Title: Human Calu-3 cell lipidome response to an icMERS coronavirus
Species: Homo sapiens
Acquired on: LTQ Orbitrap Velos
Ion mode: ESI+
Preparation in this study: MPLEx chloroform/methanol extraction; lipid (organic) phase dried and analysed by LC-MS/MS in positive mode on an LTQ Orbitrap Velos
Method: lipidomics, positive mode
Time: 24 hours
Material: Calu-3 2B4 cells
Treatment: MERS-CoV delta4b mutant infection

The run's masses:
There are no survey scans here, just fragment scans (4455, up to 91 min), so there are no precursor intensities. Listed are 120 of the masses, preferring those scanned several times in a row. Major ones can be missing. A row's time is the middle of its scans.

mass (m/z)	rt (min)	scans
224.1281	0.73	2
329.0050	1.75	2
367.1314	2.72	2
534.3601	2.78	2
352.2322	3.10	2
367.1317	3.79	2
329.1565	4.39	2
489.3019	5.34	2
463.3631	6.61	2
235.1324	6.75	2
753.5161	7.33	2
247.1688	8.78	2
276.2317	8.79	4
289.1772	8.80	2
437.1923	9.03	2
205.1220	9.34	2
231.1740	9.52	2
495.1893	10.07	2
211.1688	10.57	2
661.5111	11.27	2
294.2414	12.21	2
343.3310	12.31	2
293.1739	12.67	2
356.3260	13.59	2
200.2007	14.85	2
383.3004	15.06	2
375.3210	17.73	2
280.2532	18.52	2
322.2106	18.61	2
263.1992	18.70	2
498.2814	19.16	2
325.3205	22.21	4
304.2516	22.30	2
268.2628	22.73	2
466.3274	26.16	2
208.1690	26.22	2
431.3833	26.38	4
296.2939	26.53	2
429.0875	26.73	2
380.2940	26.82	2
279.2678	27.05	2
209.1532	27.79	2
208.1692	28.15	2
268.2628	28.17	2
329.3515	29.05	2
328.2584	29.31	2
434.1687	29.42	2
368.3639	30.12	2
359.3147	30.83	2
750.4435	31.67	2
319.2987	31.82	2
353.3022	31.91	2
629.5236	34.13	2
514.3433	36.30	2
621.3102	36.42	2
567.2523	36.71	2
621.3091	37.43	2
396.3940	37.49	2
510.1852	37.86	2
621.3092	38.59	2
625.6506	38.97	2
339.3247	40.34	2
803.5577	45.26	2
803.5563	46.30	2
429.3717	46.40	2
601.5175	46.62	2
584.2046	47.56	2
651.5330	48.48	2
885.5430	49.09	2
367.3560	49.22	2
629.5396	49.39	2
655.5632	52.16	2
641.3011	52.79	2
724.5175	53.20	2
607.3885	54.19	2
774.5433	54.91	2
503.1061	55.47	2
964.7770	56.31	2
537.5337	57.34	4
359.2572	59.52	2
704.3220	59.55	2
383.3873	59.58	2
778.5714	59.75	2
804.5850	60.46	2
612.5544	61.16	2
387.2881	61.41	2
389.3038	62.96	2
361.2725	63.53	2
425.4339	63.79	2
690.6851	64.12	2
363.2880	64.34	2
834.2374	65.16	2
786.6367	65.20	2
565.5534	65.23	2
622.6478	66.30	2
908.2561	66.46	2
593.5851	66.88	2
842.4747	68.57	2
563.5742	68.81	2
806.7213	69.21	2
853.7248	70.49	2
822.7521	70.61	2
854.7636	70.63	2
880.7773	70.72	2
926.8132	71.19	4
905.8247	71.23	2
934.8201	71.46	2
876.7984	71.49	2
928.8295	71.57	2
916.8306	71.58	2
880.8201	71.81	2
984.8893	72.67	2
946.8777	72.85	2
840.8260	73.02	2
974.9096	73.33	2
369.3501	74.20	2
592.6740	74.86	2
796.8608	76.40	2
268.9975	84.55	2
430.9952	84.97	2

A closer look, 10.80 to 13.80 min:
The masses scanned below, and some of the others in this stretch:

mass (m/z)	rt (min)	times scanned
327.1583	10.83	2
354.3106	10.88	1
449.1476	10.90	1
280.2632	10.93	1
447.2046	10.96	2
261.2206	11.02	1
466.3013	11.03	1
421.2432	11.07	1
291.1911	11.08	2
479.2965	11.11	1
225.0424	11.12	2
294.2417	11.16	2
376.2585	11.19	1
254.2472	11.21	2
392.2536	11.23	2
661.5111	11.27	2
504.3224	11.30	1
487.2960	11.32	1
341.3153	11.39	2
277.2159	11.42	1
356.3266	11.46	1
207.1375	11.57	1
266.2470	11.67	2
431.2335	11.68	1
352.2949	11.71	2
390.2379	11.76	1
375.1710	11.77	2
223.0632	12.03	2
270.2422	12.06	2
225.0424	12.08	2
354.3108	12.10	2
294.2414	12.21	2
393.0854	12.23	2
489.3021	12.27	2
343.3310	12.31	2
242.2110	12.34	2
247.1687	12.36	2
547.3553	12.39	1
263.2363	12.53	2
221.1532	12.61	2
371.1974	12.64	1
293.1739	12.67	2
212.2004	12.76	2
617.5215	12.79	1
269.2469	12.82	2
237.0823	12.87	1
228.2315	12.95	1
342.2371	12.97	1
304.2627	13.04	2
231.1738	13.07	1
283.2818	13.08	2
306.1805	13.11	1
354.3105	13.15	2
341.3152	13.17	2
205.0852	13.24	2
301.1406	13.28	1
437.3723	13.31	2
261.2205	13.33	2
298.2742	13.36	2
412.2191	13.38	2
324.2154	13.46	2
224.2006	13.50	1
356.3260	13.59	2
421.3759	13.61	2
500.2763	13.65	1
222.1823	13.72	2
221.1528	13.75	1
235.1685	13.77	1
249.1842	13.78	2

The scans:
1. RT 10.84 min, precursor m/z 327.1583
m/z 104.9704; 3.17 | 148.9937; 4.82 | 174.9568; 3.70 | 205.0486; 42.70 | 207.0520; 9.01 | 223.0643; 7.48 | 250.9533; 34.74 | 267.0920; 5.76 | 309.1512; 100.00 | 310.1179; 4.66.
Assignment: Best ion formula, uncertain: C20H23O4+.

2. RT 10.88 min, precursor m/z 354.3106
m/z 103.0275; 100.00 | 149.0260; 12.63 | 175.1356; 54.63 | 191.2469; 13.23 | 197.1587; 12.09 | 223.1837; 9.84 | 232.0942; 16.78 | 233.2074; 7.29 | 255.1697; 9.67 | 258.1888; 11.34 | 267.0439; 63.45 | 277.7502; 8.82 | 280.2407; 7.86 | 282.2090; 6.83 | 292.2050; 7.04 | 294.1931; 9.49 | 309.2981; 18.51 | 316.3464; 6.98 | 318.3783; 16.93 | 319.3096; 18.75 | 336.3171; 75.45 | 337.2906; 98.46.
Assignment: Reads as siloxane background ion. This scan alone may not settle the call.

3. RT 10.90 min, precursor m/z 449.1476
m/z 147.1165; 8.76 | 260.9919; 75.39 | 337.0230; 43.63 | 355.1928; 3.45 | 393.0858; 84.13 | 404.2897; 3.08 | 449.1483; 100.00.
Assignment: Precursor loses C4H8 to 393.0858. Small ions: 147.1165 C11H15+. Ranked ion formulas (unconfirmed): C20H25N4O6S+, score 0.36.

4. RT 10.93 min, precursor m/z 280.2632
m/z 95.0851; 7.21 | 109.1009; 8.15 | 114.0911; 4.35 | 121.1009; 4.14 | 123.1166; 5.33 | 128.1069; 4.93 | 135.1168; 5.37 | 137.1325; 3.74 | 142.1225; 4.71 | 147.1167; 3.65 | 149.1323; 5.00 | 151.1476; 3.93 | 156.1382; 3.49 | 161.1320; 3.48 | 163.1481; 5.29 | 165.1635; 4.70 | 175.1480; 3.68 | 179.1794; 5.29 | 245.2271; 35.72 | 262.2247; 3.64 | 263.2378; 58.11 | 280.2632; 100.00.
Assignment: Composition C18H34NO+; not identified further.

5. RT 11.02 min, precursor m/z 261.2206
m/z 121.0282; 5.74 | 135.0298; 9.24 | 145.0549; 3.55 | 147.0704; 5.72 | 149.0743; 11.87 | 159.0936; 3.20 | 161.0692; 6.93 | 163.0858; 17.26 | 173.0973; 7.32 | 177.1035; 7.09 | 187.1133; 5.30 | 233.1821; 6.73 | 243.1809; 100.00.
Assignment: Best ion formula, uncertain: C18H29O+. This scan alone may not settle the call. Some main peaks are unassigned, so the spectrum may be mixed.

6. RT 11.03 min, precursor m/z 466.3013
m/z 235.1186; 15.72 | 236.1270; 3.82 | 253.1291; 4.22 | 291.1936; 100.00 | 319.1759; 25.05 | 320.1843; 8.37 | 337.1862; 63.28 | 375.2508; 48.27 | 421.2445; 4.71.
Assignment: Not annotated.

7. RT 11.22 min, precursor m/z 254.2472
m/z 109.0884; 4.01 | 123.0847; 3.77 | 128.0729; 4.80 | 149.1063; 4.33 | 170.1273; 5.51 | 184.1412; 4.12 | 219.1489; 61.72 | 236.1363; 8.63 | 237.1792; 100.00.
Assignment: Composition C16H32NO+; not identified further. This scan alone may not settle the call. Some main peaks are unassigned, so the spectrum may be mixed.

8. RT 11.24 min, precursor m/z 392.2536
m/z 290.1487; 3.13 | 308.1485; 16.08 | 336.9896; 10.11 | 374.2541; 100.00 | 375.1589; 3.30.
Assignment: Composition C21H34N3O4+; not identified further. This scan alone may not settle the call. Some main peaks are unassigned, so the spectrum may be mixed.

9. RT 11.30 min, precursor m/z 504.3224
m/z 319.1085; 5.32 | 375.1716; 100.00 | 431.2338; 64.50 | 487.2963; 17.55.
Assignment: Best ion formula, uncertain: C29H47NO4P+.
Ranked candidates for C29H43O4P [M+NH4]+: CC(C)(C)c1cc2c(c(C(C)(C)C)c1)OP(=O)(O)Oc1c(cc(C(C)(C)C)cc1C(C)(C)C)C2, p=0.47; something else, p=0.53
Fragment ions: 319.1085: C17H20O4P+ (C12H27N lost); 375.1716: C21H28O4P+ (C8H19N lost); 431.2338: C25H36O4P+ (C4H11N lost); 487.2963: C29H44O4P+ (NH3 lost)

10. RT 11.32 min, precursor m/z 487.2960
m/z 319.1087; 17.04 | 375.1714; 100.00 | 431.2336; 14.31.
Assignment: [M+H]+ of C29H43O4P; best candidate, uncertain: CC(C)(C)c1cc2c(c(C(C)(C)C)c1)OP(=O)(O)Oc1c(cc(C(C)(C)C)cc1C(C)(C)C)C2. Likely class: Organic phosphoric acids and derivatives.
Ranked candidates for C29H43O4P [M+H]+: CC(C)(C)c1cc2c(c(C(C)(C)C)c1)OP(=O)(O)Oc1c(cc(C(C)(C)C)cc1C(C)(C)C)C2, p=0.54; CC(C)(C)c1ccc2c(C(C)(C)C)c1Cc1c(C(C)(C)C)ccc(c1C(C)(C)C)OP(=O)(O)O2, p=0.04; COP1(=O)Oc2c(cc(C(C)(C)C)cc2C(C)(C)C)-c2cc(C(C)(C)C)cc(C(C)(C)C)c2O1, p=0.04; CC(C)(C)c1cc2c(c(C(C)(C)C)c1)Cc1c(cc(C(C)(C)C)cc1C(C)(C)C)OP(=O)(O)O2, p=0.04; something else, p=0.34
Fragment ions: 319.1087: C17H20O4P+ (C12H24 lost); 375.1714: C21H28O4P+ (C8H16 lost); 431.2336: C25H36O4P+ (C4H8 lost)

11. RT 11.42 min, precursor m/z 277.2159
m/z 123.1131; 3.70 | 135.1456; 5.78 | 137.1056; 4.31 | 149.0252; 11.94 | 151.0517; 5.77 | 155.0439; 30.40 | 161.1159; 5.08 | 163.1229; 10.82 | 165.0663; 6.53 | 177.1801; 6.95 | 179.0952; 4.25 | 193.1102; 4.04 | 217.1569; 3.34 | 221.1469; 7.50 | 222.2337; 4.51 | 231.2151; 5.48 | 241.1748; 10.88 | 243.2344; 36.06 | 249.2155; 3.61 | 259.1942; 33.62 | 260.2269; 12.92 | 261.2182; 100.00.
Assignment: Best ion formula, uncertain: C18H29O2+. This scan alone may not settle the call. Some main peaks are unassigned, so the spectrum may be mixed.

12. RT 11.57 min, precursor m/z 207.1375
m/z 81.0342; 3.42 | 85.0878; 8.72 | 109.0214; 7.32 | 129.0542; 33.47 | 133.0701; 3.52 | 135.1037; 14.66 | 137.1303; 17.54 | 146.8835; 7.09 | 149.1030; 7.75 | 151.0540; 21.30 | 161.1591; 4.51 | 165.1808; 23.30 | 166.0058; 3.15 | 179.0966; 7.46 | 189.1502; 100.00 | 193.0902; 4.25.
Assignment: Composition C13H19O2+; not identified further. This scan alone may not settle the call. Some main peaks are unassigned, so the spectrum may be mixed.

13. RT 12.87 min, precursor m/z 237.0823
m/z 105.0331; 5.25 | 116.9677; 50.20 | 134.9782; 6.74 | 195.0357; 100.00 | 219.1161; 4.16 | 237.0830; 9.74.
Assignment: Reads as inorganic or metal-containing ion.

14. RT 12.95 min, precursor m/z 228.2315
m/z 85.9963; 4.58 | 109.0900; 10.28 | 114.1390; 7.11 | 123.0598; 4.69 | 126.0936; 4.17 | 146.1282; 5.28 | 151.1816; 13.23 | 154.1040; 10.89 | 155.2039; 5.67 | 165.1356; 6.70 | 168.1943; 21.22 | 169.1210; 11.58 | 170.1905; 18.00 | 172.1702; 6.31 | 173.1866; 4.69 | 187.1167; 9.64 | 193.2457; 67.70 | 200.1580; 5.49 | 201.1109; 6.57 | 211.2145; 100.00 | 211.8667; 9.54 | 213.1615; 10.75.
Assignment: Best ion formula, uncertain: C14H30NO+.

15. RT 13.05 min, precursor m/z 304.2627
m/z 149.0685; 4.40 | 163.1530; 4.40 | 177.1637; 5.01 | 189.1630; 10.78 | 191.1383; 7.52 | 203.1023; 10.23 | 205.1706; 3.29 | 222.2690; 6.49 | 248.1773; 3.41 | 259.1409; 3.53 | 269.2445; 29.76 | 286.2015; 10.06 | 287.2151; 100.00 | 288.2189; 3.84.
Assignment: Best ion formula, uncertain: C20H34NO+. Some main peaks are unassigned, so the spectrum may be mixed.

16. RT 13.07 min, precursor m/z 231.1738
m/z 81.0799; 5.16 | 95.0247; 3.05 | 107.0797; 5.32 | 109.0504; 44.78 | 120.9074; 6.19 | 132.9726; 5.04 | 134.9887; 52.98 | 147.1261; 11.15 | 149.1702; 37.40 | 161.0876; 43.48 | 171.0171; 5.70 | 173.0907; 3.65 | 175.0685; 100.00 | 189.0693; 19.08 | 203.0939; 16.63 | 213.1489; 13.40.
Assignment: Composition C16H23O+; not identified further. This scan alone may not settle the call. Some main peaks are unassigned, so the spectrum may be mixed.

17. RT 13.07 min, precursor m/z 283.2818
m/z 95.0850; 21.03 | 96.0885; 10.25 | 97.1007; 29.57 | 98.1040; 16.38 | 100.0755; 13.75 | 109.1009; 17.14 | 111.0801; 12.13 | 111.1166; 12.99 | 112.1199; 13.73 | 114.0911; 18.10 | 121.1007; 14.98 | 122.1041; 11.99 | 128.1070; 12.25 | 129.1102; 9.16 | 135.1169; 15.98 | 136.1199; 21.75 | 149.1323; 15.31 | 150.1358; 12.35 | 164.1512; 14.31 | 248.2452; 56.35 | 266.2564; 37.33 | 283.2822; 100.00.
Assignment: Composition C18H36NO+; not identified further. The selected precursor is its M+1 isotope peak.

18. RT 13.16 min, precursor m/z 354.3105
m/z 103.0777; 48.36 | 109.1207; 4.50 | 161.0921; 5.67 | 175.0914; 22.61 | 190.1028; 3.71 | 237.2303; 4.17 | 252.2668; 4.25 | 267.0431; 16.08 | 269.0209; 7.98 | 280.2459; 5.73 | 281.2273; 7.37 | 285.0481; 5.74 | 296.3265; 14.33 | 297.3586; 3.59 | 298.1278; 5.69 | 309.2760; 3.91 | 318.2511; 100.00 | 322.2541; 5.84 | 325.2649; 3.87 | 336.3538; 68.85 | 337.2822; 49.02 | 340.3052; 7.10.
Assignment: Reads as siloxane background ion. This scan alone may not settle the call.

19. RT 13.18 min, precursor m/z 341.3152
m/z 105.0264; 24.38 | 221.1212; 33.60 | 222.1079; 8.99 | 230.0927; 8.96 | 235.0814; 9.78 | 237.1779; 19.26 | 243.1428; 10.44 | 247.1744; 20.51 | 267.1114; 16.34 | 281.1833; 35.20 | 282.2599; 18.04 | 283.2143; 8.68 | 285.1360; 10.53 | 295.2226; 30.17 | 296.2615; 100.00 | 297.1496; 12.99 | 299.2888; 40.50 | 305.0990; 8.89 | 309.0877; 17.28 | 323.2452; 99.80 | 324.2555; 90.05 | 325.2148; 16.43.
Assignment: Best ion formula, uncertain: C20H41N2O2+. This scan alone may not settle the call.

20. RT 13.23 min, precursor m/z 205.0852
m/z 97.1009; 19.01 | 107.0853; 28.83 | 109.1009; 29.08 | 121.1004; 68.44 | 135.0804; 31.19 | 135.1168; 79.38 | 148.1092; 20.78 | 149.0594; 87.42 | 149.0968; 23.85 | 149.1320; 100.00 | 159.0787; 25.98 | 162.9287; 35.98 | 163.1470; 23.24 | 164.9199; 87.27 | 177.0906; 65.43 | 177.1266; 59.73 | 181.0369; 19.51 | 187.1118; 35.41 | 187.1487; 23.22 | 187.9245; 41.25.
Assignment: Composition C12H13O3+; not identified further. This scan alone may not settle the call.

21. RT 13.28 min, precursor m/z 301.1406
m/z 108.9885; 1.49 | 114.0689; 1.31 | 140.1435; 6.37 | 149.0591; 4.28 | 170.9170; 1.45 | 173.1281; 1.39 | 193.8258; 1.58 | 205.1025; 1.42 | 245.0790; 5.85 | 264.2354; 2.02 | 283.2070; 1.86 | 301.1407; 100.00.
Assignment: Ion C16H22NaO4+, likely [M+Na]+ of C16H22O4; structure open.

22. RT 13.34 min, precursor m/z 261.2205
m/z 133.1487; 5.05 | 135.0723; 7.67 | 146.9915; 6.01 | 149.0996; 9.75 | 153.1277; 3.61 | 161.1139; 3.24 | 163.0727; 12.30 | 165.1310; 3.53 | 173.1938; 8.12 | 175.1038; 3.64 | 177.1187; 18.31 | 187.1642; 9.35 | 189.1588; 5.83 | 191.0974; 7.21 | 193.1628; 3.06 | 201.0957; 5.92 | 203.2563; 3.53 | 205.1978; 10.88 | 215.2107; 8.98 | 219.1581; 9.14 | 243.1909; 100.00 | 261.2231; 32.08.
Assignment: Best ion formula, uncertain: C18H29O+. This scan alone may not settle the call. Some main peaks are unassigned, so the spectrum may be mixed.

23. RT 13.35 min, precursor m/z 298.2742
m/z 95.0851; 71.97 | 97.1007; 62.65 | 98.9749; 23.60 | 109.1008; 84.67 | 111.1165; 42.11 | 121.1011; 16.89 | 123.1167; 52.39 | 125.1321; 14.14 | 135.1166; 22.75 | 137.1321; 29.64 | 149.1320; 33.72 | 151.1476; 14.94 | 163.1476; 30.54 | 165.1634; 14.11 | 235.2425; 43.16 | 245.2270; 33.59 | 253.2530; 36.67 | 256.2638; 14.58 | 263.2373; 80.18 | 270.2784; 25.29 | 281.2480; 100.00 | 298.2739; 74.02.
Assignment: Best ion formula, uncertain: C18H36NO2+.
Fragment ions: 95.0851: C7H11+; 97.1007: C7H13+; 109.1008: C8H13+ (C10H23NO2 lost); 111.1165: C8H15+ (C10H21NO2 lost); 121.1011: C9H13+; 123.1167: C9H15+ (C9H21NO2 lost); 125.1321: C9H17+ (C9H19NO2 lost); 135.1166: C10H15+; 137.1321: C10H17+ (C8H19NO2 lost); 149.1320: C11H17+; 151.1476: C11H19+ (C7H17NO2 lost); 163.1476: C12H19+; 165.1634: C12H21+ (C6H15NO2 lost); 235.2425: C17H31+ (CH5NO2 lost); 245.2270: C18H29+ (2 H2O + NH3 lost); 253.2530: C17H33O+ (CH3NO lost); 256.2638: C16H34NO+ (C2H2O lost); 263.2373: C18H31O+ (H2O + NH3 lost); 270.2784: C17H36NO+ (CO lost); 281.2480: C18H33O2+ (NH3 lost); 298.2739: C18H36NO2+ (precursor)

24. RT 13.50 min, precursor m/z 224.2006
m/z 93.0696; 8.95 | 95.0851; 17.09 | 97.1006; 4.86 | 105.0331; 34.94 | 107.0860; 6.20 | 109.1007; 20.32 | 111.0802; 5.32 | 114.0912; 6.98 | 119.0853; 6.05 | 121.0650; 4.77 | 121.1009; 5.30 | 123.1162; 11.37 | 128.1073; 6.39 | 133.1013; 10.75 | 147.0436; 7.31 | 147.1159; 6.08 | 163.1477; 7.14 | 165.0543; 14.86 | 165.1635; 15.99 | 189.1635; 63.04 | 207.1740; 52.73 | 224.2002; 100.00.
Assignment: A weak lead: FA 14:2 amide, C14H25NO, [M+H]+.
Fragment ions: 93.0696: C7H9+ (C7H17NO lost); 95.0851: C7H11+ (C7H15NO lost); 97.1006: C7H13+ (C7H13NO lost); 107.0860: C8H11+ (C6H15NO lost); 109.1007: C8H13+ (C6H13NO lost); 111.0802: C7H11O+ (C7H15N lost); 114.0912: C6H12NO+ (C8H14 lost); 119.0853: C9H11+; 121.0650: C8H9O+; 121.1009: C9H13+ (C5H13NO lost); 123.1162: C9H15+ (C5H11NO lost); 128.1073: C7H14NO+ (C7H12 lost); 147.1159: C11H15+; 163.1477: C12H19+ (C2H7NO lost); 165.1635: C12H21+ (C2H5NO lost); 189.1635: C14H21+ (H2O + NH3 lost); 207.1740: C14H23O+ (NH3 lost); 224.2002: C14H26NO+ (precursor)

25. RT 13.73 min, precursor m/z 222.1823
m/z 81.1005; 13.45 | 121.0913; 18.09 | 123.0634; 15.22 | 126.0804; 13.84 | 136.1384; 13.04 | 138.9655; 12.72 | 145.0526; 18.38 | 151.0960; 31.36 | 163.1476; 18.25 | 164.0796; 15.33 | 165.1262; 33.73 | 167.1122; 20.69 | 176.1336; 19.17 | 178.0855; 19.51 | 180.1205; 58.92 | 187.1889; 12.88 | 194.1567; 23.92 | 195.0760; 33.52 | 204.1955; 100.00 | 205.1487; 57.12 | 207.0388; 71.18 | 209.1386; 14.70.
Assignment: Best ion formula, uncertain: C12H25NNaO+. This ion alone may not settle the call. Some main peaks are unassigned, so the spectrum may be mixed.

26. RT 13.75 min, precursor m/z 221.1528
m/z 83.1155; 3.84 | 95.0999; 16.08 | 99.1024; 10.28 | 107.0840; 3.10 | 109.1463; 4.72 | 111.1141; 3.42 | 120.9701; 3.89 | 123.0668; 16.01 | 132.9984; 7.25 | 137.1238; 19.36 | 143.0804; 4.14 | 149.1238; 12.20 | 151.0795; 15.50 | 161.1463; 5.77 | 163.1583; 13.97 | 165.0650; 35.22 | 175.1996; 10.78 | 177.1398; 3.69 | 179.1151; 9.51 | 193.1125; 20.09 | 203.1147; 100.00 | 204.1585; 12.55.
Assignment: Composition C14H21O2+; not identified further. This scan alone may not settle the call. Some main peaks are unassigned, so the spectrum may be mixed.

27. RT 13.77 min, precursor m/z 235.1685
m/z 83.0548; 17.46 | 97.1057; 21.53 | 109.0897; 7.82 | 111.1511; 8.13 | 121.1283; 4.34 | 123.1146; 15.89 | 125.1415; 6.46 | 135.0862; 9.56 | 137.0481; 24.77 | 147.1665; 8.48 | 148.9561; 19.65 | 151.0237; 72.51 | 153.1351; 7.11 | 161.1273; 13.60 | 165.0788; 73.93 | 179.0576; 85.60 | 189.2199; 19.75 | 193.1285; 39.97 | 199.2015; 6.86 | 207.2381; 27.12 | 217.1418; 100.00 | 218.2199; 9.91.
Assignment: Best ion formula, uncertain: C15H23O2+. Some main peaks are unassigned, so the spectrum may be mixed.

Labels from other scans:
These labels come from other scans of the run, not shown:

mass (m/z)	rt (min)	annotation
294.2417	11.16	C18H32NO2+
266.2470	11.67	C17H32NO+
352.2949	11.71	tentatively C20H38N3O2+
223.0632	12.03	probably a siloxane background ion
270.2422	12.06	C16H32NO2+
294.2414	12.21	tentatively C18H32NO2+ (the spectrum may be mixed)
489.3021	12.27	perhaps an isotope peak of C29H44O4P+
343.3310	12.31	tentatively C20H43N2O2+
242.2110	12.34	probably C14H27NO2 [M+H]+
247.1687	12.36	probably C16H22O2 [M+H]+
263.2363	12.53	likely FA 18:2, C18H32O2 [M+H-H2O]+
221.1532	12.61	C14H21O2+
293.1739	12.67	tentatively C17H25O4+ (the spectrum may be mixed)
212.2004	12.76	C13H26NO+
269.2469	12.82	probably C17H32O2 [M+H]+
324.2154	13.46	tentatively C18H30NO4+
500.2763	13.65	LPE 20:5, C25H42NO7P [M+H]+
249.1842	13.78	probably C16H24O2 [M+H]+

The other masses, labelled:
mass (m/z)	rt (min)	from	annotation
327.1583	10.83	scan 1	tentatively C20H23O4+
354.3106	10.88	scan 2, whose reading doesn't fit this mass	unlabelled
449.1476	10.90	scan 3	unlabelled
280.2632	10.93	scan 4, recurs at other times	probably C18H34NO+ (perhaps background, or a peak's tail)
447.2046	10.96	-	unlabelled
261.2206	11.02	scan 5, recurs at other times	tentatively C18H29O+ (the spectrum may be mixed) (perhaps background, or a peak's tail)
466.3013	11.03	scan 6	unlabelled
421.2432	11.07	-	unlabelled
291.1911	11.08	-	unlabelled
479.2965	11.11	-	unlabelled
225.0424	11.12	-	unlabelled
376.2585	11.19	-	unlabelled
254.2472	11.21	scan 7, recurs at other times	probably C16H32NO+ (the spectrum may be mixed) (perhaps background, or a peak's tail)
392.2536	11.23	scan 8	probably C21H34N3O4+ (the spectrum may be mixed)
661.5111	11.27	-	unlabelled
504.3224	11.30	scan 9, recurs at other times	tentatively C29H47NO4P+ (perhaps background, or a peak's tail)
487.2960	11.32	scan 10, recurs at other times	tentatively CC(C)(C)c1cc2c(c(C(C)(C)C)c1)OP(=O)(O)Oc1c(cc(C(C)(C)C)cc1C(C)(C)C)C2, C29H43O4P [M+H]+, usually a lab contaminant (perhaps background, or a peak's tail)
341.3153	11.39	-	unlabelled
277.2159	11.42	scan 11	tentatively C18H29O2+ (the spectrum may be mixed)
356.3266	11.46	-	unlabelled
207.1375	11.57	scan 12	probably C13H19O2+ (the spectrum may be mixed)
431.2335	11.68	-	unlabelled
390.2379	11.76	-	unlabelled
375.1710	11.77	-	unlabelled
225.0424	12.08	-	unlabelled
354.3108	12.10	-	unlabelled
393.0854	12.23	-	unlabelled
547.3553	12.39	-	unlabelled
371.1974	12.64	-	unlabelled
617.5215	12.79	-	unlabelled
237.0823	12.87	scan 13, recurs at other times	probably an inorganic or metal-containing ion (perhaps background, or a peak's tail)
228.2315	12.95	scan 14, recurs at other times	tentatively C14H30NO+ (perhaps background, or a peak's tail)
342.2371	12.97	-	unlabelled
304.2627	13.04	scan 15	tentatively C20H34NO+ (the spectrum may be mixed)
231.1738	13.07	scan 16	probably C16H23O+ (the spectrum may be mixed)
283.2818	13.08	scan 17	perhaps an isotope peak of C18H36NO+
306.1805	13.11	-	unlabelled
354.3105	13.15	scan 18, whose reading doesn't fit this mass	unlabelled
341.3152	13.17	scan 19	tentatively C20H41N2O2+
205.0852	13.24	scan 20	probably C12H13O3+
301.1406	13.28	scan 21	probably C16H22O4 [M+Na]+
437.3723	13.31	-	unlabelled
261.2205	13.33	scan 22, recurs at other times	tentatively C18H29O+ (the spectrum may be mixed) (perhaps background, or a peak's tail)
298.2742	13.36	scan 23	tentatively C18H36NO2+
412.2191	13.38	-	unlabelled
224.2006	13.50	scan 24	tentatively FA 14:2 amide, C14H25NO [M+H]+
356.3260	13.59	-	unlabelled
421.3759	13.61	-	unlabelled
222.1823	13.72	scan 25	tentatively C12H25NNaO+ (the spectrum may be mixed)
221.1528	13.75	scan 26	probably C14H21O2+ (the spectrum may be mixed)
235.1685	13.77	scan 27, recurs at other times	tentatively C15H23O2+ (the spectrum may be mixed) (perhaps background, or a peak's tail)